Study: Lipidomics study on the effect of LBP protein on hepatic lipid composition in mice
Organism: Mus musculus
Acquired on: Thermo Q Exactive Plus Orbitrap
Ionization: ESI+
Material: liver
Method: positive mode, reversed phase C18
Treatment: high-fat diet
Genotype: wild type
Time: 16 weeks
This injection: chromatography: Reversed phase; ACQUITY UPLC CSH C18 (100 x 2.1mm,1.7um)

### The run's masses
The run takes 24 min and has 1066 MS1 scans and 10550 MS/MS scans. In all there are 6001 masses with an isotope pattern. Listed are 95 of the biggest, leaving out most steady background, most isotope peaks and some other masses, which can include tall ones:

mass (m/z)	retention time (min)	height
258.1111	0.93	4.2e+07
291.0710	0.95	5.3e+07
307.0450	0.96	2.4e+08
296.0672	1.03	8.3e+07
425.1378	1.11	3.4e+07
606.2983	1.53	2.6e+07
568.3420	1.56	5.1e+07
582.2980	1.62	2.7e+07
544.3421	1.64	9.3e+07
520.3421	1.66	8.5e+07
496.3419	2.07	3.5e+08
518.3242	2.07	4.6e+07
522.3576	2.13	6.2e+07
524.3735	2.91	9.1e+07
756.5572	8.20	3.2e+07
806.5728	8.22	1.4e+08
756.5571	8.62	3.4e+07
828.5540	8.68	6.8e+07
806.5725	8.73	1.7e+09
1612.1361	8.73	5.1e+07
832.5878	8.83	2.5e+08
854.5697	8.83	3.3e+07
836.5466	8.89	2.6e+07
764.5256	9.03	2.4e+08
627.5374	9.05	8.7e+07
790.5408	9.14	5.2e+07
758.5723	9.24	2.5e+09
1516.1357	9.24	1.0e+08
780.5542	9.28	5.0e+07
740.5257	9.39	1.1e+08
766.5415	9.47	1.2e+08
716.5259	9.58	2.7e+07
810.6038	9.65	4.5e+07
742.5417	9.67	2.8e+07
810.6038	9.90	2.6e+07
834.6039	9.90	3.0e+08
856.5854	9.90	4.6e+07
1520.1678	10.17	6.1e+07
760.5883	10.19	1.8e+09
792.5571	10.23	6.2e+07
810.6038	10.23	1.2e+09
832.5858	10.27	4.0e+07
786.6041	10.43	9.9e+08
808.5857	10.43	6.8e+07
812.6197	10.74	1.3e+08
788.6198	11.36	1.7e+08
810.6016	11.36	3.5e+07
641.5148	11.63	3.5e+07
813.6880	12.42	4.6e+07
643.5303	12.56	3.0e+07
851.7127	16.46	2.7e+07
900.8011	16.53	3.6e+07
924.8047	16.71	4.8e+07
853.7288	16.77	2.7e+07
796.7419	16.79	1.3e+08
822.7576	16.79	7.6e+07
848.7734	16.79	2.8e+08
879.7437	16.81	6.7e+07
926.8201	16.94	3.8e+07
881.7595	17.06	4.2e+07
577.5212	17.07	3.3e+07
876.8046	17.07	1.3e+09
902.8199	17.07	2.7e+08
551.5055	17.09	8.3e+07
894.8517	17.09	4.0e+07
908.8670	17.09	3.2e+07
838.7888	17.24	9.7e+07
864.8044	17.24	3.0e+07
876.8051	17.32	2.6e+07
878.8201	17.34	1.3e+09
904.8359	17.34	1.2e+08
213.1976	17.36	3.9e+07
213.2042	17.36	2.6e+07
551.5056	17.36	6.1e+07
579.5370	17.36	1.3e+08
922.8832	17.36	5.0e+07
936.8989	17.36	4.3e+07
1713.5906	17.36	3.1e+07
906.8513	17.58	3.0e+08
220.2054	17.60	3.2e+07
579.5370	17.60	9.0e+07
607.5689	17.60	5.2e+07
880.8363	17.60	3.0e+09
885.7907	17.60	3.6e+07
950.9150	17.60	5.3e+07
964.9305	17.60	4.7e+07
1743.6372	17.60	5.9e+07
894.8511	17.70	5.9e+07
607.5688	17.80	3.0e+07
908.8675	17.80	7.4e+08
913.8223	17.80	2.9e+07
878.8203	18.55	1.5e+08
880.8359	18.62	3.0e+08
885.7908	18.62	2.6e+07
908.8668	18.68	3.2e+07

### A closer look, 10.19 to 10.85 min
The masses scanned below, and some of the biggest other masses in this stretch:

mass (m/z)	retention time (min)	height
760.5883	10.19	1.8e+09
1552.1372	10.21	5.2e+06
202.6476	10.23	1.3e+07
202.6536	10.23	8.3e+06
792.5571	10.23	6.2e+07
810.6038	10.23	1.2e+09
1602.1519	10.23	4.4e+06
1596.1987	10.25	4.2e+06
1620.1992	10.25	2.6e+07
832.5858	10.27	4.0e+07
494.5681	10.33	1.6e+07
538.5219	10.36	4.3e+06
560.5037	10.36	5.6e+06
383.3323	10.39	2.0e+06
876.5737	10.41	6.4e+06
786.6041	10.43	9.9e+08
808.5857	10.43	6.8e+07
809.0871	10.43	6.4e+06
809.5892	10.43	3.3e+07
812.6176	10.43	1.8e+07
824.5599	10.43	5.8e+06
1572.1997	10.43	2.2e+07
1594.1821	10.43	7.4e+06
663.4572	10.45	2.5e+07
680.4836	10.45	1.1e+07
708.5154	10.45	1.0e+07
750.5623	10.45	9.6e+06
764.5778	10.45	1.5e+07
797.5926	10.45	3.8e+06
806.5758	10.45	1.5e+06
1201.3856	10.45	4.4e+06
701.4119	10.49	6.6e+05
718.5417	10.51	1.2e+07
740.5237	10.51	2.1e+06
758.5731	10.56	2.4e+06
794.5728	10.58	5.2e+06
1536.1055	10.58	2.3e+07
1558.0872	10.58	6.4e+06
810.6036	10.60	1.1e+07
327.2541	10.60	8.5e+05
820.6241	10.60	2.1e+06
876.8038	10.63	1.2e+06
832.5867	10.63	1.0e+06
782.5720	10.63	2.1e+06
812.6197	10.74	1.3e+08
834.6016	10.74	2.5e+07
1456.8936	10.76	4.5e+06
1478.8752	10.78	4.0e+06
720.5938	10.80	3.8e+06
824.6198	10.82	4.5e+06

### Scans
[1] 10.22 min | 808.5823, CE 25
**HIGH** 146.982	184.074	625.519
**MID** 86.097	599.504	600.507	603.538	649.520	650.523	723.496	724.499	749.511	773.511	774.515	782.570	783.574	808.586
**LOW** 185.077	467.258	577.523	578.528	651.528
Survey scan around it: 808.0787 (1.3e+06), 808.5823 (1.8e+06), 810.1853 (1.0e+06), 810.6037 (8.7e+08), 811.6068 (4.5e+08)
Tentative composition C44H84NNaO8P+. A better scan would help confirm this.
Peak formulas, by exact mass:
- 86.097 = C5H12N+
- 146.982 = C2H5NaO4P+
- 599.504 = C37H68NaO4+
- 808.586 = C44H84NNaO8P+ precursor

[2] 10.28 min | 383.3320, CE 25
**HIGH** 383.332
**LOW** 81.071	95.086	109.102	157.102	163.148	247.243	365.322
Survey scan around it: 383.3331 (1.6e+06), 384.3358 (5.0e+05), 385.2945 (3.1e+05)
[M+H]+ of C27H42O; best candidate, uncertain: 3,5-cholestadien-7-one, CC(C)CCCC(C)C1CCC2C3C(=O)C=C4C=CCCC4(C)C3CCC12C.
Candidates, with the chance of each:
- 51% 3,5-cholestadien-7-one, CC(C)CCCC(C)C1CCC2C3C(=O)C=C4C=CCCC4(C)C3CCC12C as [M+H]+
- 13% CC(C)CCCC(C)C1CCC2C3=CC=C4CC(=O)CCC4(C)C3CCC21C as [M+H]+
- 4% 7-Oxocholesterol, CC(C)CCCC(C)C1CCC2C3C(=O)C=C4CC(O)CCC4(C)C3CCC12C as [M+H-H2O]+
- 4% CC(C)CCCC(C)C1CCC2C3C(C=O)=C4C=CCCC4(C)C3CCC12C as [M+H]+
- 28% something else
Peak formulas, by exact mass:
- 81.071 = C6H9+
- 95.086 = C7H11+
- 109.102 = C8H13+
- 157.102 = C12H13+
- 247.243 = C18H31+
- 365.322 = C27H41+
- 383.332 = C27H43O+ precursor

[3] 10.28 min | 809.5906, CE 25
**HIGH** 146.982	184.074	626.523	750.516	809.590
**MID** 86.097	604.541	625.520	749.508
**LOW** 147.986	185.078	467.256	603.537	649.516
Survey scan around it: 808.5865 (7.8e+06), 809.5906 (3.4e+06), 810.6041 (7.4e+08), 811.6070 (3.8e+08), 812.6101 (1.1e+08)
A weak lead: PC 36:2, C44H84NO8P, [M+Na]+. What was isolated is the M+1 isotope of that ion.

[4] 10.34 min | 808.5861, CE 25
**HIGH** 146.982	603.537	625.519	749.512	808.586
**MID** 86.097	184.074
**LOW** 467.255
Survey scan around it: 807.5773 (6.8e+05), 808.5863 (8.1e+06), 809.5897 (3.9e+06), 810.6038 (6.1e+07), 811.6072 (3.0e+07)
Tentative composition C44H84NNaO8P+.
Peak formulas, by exact mass:
- 86.097 = C5H12N+
- 146.982 = C2H5NaO4P+
- 749.512 = C41H75NaO8P+
- 808.586 = C44H84NNaO8P+ precursor

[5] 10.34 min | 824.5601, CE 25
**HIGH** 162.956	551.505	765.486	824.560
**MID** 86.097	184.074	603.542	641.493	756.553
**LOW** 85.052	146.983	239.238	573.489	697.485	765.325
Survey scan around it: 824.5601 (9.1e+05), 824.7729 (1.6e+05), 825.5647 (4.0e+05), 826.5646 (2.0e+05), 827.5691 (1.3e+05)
Elutes with scan 1, and the two masses fit one molecule, C44H84NO8P, as [M+Na]+ there and [M+K]+ here. The ion is then C44H84KNO8P+.
Peak formulas, by exact mass:
- 86.097 = C5H12N+
- 162.956 = C2H5KO4P+
- 824.560 = C44H84KNO8P+ precursor

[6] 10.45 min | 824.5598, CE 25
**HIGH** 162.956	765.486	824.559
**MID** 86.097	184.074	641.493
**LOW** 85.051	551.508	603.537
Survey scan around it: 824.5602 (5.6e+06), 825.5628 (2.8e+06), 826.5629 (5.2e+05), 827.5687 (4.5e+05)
This mass peaks at the same time as that of scan 1, and the two masses fit one molecule, C44H84NO8P, as [M+Na]+ there and [M+K]+ here. [M+K]+ of PC 36:2, C44H84NO8P. This ion alone may not settle the call.
Peak formulas, by exact mass:
- 86.097 = C5H12N+
- 162.956 = C2H5KO4P+
- 603.537 = C39H71O4+
- 641.493 = C37H70O6P+
- 765.486 = C41H75KO8P+
- 824.559 = C44H84KNO8P+ precursor

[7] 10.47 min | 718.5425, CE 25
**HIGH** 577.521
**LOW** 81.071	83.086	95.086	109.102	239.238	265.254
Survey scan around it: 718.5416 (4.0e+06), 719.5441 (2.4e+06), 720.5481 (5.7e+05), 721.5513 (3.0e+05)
Fragments are those of a phosphatidylethanolamine. Mass fits PE 34:1, C39H76NO8P, as [M+H]+. Sum composition; the individual chains are not resolved.
Peak formulas, by exact mass:
- 95.086 = C7H11+

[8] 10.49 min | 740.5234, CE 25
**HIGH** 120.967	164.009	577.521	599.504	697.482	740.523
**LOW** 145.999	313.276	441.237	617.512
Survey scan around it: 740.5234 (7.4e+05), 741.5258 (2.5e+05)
Elutes with scan 7, and the two masses fit one molecule, C39H76NO8P, as [M+H]+ there and [M+Na]+ here. [M+Na]+ of PE 34:1, C39H76NO8P. This ion alone may not settle the call.
Peak formulas, by exact mass:
- 164.009 = C2H8NNaO4P+
- 577.521 = C35H70NaO4+
- 599.504 = C37H68NaO4+
- 697.482 = C37H71NaO8P+
- 740.523 = C39H76NNaO8P+ precursor

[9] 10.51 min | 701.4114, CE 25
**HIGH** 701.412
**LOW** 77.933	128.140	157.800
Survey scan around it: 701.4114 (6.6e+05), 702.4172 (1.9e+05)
Tentative composition C42H63KO4P+. This ion alone may not settle the call.

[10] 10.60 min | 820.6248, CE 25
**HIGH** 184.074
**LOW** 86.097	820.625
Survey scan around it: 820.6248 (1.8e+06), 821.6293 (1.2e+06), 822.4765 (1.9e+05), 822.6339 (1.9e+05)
Ion C48H87NO7P+, likely [M+H]+ of C48H86NO7P; structure open.
Peak formulas, by exact mass:
- 86.097 = C5H12N+
- 184.074 = C5H15NO4P+
- 820.625 = C48H87NO7P+ precursor

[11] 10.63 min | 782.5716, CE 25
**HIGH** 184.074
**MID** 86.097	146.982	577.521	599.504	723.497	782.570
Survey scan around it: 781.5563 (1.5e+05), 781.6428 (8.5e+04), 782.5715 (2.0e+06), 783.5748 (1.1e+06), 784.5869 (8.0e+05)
The ion is C42H82NNaO8P+.
Peak formulas, by exact mass:
- 86.097 = C5H12N+
- 146.982 = C2H5NaO4P+
- 577.521 = C35H70NaO4+
- 599.504 = C37H68NaO4+
- 723.497 = C39H73NaO8P+
- 782.570 = C42H82NNaO8P+ precursor

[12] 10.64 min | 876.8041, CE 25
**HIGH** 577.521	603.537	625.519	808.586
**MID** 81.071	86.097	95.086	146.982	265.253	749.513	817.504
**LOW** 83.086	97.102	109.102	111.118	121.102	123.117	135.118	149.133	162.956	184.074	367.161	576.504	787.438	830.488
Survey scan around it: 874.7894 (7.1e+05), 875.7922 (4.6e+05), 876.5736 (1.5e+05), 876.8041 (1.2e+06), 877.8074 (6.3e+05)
[M+NH4]+ of TG 52:2, C55H102O6 (rule-based lipid annotation). Only the total of carbons and double bonds is known.
Peak formulas, by exact mass:
- 81.071 = C6H9+
- 83.086 = C6H11+
- 95.086 = C7H11+
- 97.102 = C7H13+
- 109.102 = C8H13+
- 121.102 = C9H13+
- 123.117 = C9H15+
- 576.504 = C36H66NO4+
- 603.537 = C39H71O4+

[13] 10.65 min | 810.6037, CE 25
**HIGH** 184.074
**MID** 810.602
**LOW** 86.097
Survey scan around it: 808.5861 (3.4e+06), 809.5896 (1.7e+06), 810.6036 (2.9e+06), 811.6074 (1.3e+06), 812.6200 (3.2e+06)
Ion C46H85NO8P+, likely [M+H]+ of C46H84NO8P; structure open.
Peak formulas, by exact mass:
- 86.097 = C5H12N+
- 184.074 = C5H15NO4P+
- 810.602 = C46H85NO8P+ precursor

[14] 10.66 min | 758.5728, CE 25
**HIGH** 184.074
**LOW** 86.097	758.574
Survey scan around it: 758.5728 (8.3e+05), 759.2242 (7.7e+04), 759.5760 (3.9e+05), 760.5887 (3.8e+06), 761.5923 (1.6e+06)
Level 3: PC 34:2 | C42H80NO8P | [M+H]+.
Peak formulas, by exact mass:
- 86.097 = C5H12N+
- 184.074 = C5H15NO4P+
- 758.574 = C42H81NO8P+ precursor

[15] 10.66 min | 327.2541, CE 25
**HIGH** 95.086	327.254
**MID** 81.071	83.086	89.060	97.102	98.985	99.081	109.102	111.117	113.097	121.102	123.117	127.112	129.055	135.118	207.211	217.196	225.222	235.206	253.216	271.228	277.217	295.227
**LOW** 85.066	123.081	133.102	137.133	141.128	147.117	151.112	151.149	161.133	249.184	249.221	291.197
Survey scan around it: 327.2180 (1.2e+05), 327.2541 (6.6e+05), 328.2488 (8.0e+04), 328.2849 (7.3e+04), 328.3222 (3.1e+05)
The ion is C19H35O4+.
Peak formulas, by exact mass:
- 81.071 = C6H9+
- 83.086 = C6H11+
- 85.066 = C5H9O+
- 95.086 = C7H11+
- 97.102 = C7H13+
- 99.081 = C6H11O+
- 109.102 = C8H13+
- 111.117 = C8H15+
- 113.097 = C7H13O+
- 121.102 = C9H13+
- 123.081 = C8H11O+
- 123.117 = C9H15+
- 127.112 = C8H15O+
- 129.055 = C6H9O3+
- 133.102 = C10H13+
- 135.118 = C10H15+
- 137.133 = C10H17+
- 141.128 = C9H17O+
- 147.117 = C11H15+
- 151.112 = C10H15O+
- 151.149 = C11H19+
- 161.133 = C12H17+
- 271.228 = C16H31O3+
- 327.254 = C19H35O4+ precursor

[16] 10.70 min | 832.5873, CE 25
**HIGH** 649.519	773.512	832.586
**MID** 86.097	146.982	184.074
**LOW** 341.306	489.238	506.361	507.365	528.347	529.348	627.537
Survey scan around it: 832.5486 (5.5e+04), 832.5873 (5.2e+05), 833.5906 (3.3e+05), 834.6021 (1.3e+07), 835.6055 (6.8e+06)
Ion C46H84NNaO8P+, likely [M+Na]+ of C46H84NO8P; structure open. Class: Glycerophospholipids.
Peak formulas, by exact mass:
- 86.097 = C5H12N+
- 146.982 = C2H5NaO4P+
- 341.306 = C21H41O3+
- 506.361 = C24H54NNaO6P+
- 528.347 = C26H52NNaO6P+
- 773.512 = C43H75NaO8P+
- 832.586 = C46H84NNaO8P+ precursor

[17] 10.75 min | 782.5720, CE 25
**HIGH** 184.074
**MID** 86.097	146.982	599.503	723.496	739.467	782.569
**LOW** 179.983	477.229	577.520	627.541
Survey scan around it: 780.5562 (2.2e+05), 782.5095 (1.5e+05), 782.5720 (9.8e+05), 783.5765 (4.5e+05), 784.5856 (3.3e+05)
The ion is C42H82NNaO8P+. Class: Glycerophospholipids.
Peak formulas, by exact mass:
- 86.097 = C5H12N+
- 146.982 = C2H5NaO4P+
- 577.520 = C35H70NaO4+
- 627.541 = C41H71O4+
- 782.569 = C42H82NNaO8P+ precursor

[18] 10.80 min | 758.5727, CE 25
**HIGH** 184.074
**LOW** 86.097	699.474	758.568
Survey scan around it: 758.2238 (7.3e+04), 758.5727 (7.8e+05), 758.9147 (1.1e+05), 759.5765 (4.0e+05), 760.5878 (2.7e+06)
phosphatidylcholine; PC 34:2; C42H80NO8P; [M+H]+. Sum composition; the individual chains are not resolved.
Peak formulas, by exact mass:
- 86.097 = C5H12N+
- 184.074 = C5H15NO4P+
- 758.568 = C42H81NO8P+ precursor

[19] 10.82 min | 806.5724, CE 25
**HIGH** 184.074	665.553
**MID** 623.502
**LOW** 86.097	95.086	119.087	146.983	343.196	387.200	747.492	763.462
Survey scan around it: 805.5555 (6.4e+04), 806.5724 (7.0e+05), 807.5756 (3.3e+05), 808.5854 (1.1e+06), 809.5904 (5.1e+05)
The ion is C46H81NO8P+. Class: Glycerophospholipids.
Peak formulas, by exact mass:
- 86.097 = C5H12N+
- 95.086 = C7H11+
- 184.074 = C5H15NO4P+
- 387.200 = C26H27O3+

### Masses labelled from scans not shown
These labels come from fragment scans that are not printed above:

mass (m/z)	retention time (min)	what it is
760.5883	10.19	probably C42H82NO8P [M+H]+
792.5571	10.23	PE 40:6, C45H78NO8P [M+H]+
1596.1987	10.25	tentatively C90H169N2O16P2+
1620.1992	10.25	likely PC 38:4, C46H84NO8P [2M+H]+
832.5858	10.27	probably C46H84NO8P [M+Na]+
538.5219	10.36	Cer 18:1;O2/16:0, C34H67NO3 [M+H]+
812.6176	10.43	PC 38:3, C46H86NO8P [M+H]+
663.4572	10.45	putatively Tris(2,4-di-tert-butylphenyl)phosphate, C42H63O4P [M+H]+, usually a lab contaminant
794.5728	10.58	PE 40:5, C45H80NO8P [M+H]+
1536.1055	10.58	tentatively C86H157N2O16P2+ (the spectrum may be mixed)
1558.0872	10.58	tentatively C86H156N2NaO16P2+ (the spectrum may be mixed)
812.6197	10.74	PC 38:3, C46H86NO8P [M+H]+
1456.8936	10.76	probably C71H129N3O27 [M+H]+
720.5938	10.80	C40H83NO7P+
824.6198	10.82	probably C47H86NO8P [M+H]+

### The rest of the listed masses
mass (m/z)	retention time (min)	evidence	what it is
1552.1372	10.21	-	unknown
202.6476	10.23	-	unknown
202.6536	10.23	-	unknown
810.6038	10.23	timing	probably [M+H]+ of the molecule that gives 1620.1992 (likely PC 38:4)
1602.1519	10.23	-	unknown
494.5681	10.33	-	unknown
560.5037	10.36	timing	probably [M+Na]+ of the molecule that gives 538.5219 (Cer 18:1;O2/16:0)
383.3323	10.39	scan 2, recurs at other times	tentatively 3,5-cholestadien-7-one, C27H42O [M+H]+ (perhaps background, or a peak's tail)
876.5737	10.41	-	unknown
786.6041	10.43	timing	probably [M+H]+ of the molecule that gives 824.5599 (likely PC 36:2)
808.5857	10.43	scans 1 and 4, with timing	probably [M+Na]+ of the molecule that gives 824.5599 (likely PC 36:2)
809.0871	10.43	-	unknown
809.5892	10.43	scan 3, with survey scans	probably an isotope peak of 808.5857
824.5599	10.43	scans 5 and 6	likely PC 36:2, C44H84NO8P [M+K]+
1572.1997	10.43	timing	probably [2M+H]+ of the molecule that gives 824.5599 (likely PC 36:2)
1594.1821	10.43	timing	probably [2M+Na]+ of the molecule that gives 824.5599 (likely PC 36:2)
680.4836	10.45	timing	probably [M+NH4]+ of the molecule that gives 663.4572 (putatively Tris(2,4-di-tert-butylphenyl)phosphate), usually a lab contaminant
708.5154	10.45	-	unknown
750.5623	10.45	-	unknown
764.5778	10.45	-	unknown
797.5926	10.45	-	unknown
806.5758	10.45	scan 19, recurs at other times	C46H81NO8P+ (perhaps background, or a peak's tail)
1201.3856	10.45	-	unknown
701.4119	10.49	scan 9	tentatively C42H63KO4P+
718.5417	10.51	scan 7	PE 34:1, C39H76NO8P [M+H]+
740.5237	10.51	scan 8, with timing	probably [M+Na]+ of the molecule that gives 718.5417 (PE 34:1)
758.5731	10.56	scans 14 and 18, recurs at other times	PC 34:2, C42H80NO8P [M+H]+ (perhaps background, or a peak's tail)
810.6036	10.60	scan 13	probably C46H84NO8P [M+H]+
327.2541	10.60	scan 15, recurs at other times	C19H35O4+ (perhaps background, or a peak's tail)
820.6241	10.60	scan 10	probably C48H86NO7P [M+H]+
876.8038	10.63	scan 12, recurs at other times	TG 52:2, C55H102O6 [M+NH4]+ (perhaps background, or a peak's tail)
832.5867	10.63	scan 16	probably C46H84NO8P [M+Na]+
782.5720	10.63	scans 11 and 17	C42H82NNaO8P+
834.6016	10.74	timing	probably [M+Na]+ of the molecule that gives 812.6197 (PC 38:3)
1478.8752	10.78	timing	probably [M+Na]+ of the molecule that gives 1456.8936 (C71H129N3O27)

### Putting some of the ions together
- At 10.25 min, 2 masses probably come from one molecule, likely PC 38:4 (C46H84NO8P): 1620.1992 [2M+H]+ and 810.6038 [M+H]+.
- At 10.36 min, 2 masses probably come from one molecule, Cer 18:1;O2/16:0 (C34H67NO3): 538.5219 [M+H]+ and 560.5037 [M+Na]+.
- At 10.43 min, 5 masses probably come from one molecule, likely PC 36:2 (C44H84NO8P): 824.5599 [M+K]+, 786.6041 [M+H]+, 808.5857 [M+Na]+, 1572.1997 [2M+H]+ and 1594.1821 [2M+Na]+.
- At 10.45 min, 2 masses probably come from one molecule, putatively Tris(2,4-di-tert-butylphenyl)phosphate (C42H63O4P), usually a lab contaminant: 663.4572 [M+H]+ and 680.4836 [M+NH4]+.
- At 10.51 min, 2 masses probably come from one molecule, PE 34:1 (C39H76NO8P): 718.5417 [M+H]+ and 740.5237 [M+Na]+.
- At 10.74 min, 2 masses probably come from one molecule, PC 38:3 (C46H86NO8P): 812.6197 [M+H]+ and 834.6016 [M+Na]+.
- At 10.76 min, 2 masses probably come from one molecule, C71H129N3O27: 1456.8936 [M+H]+ and 1478.8752 [M+Na]+.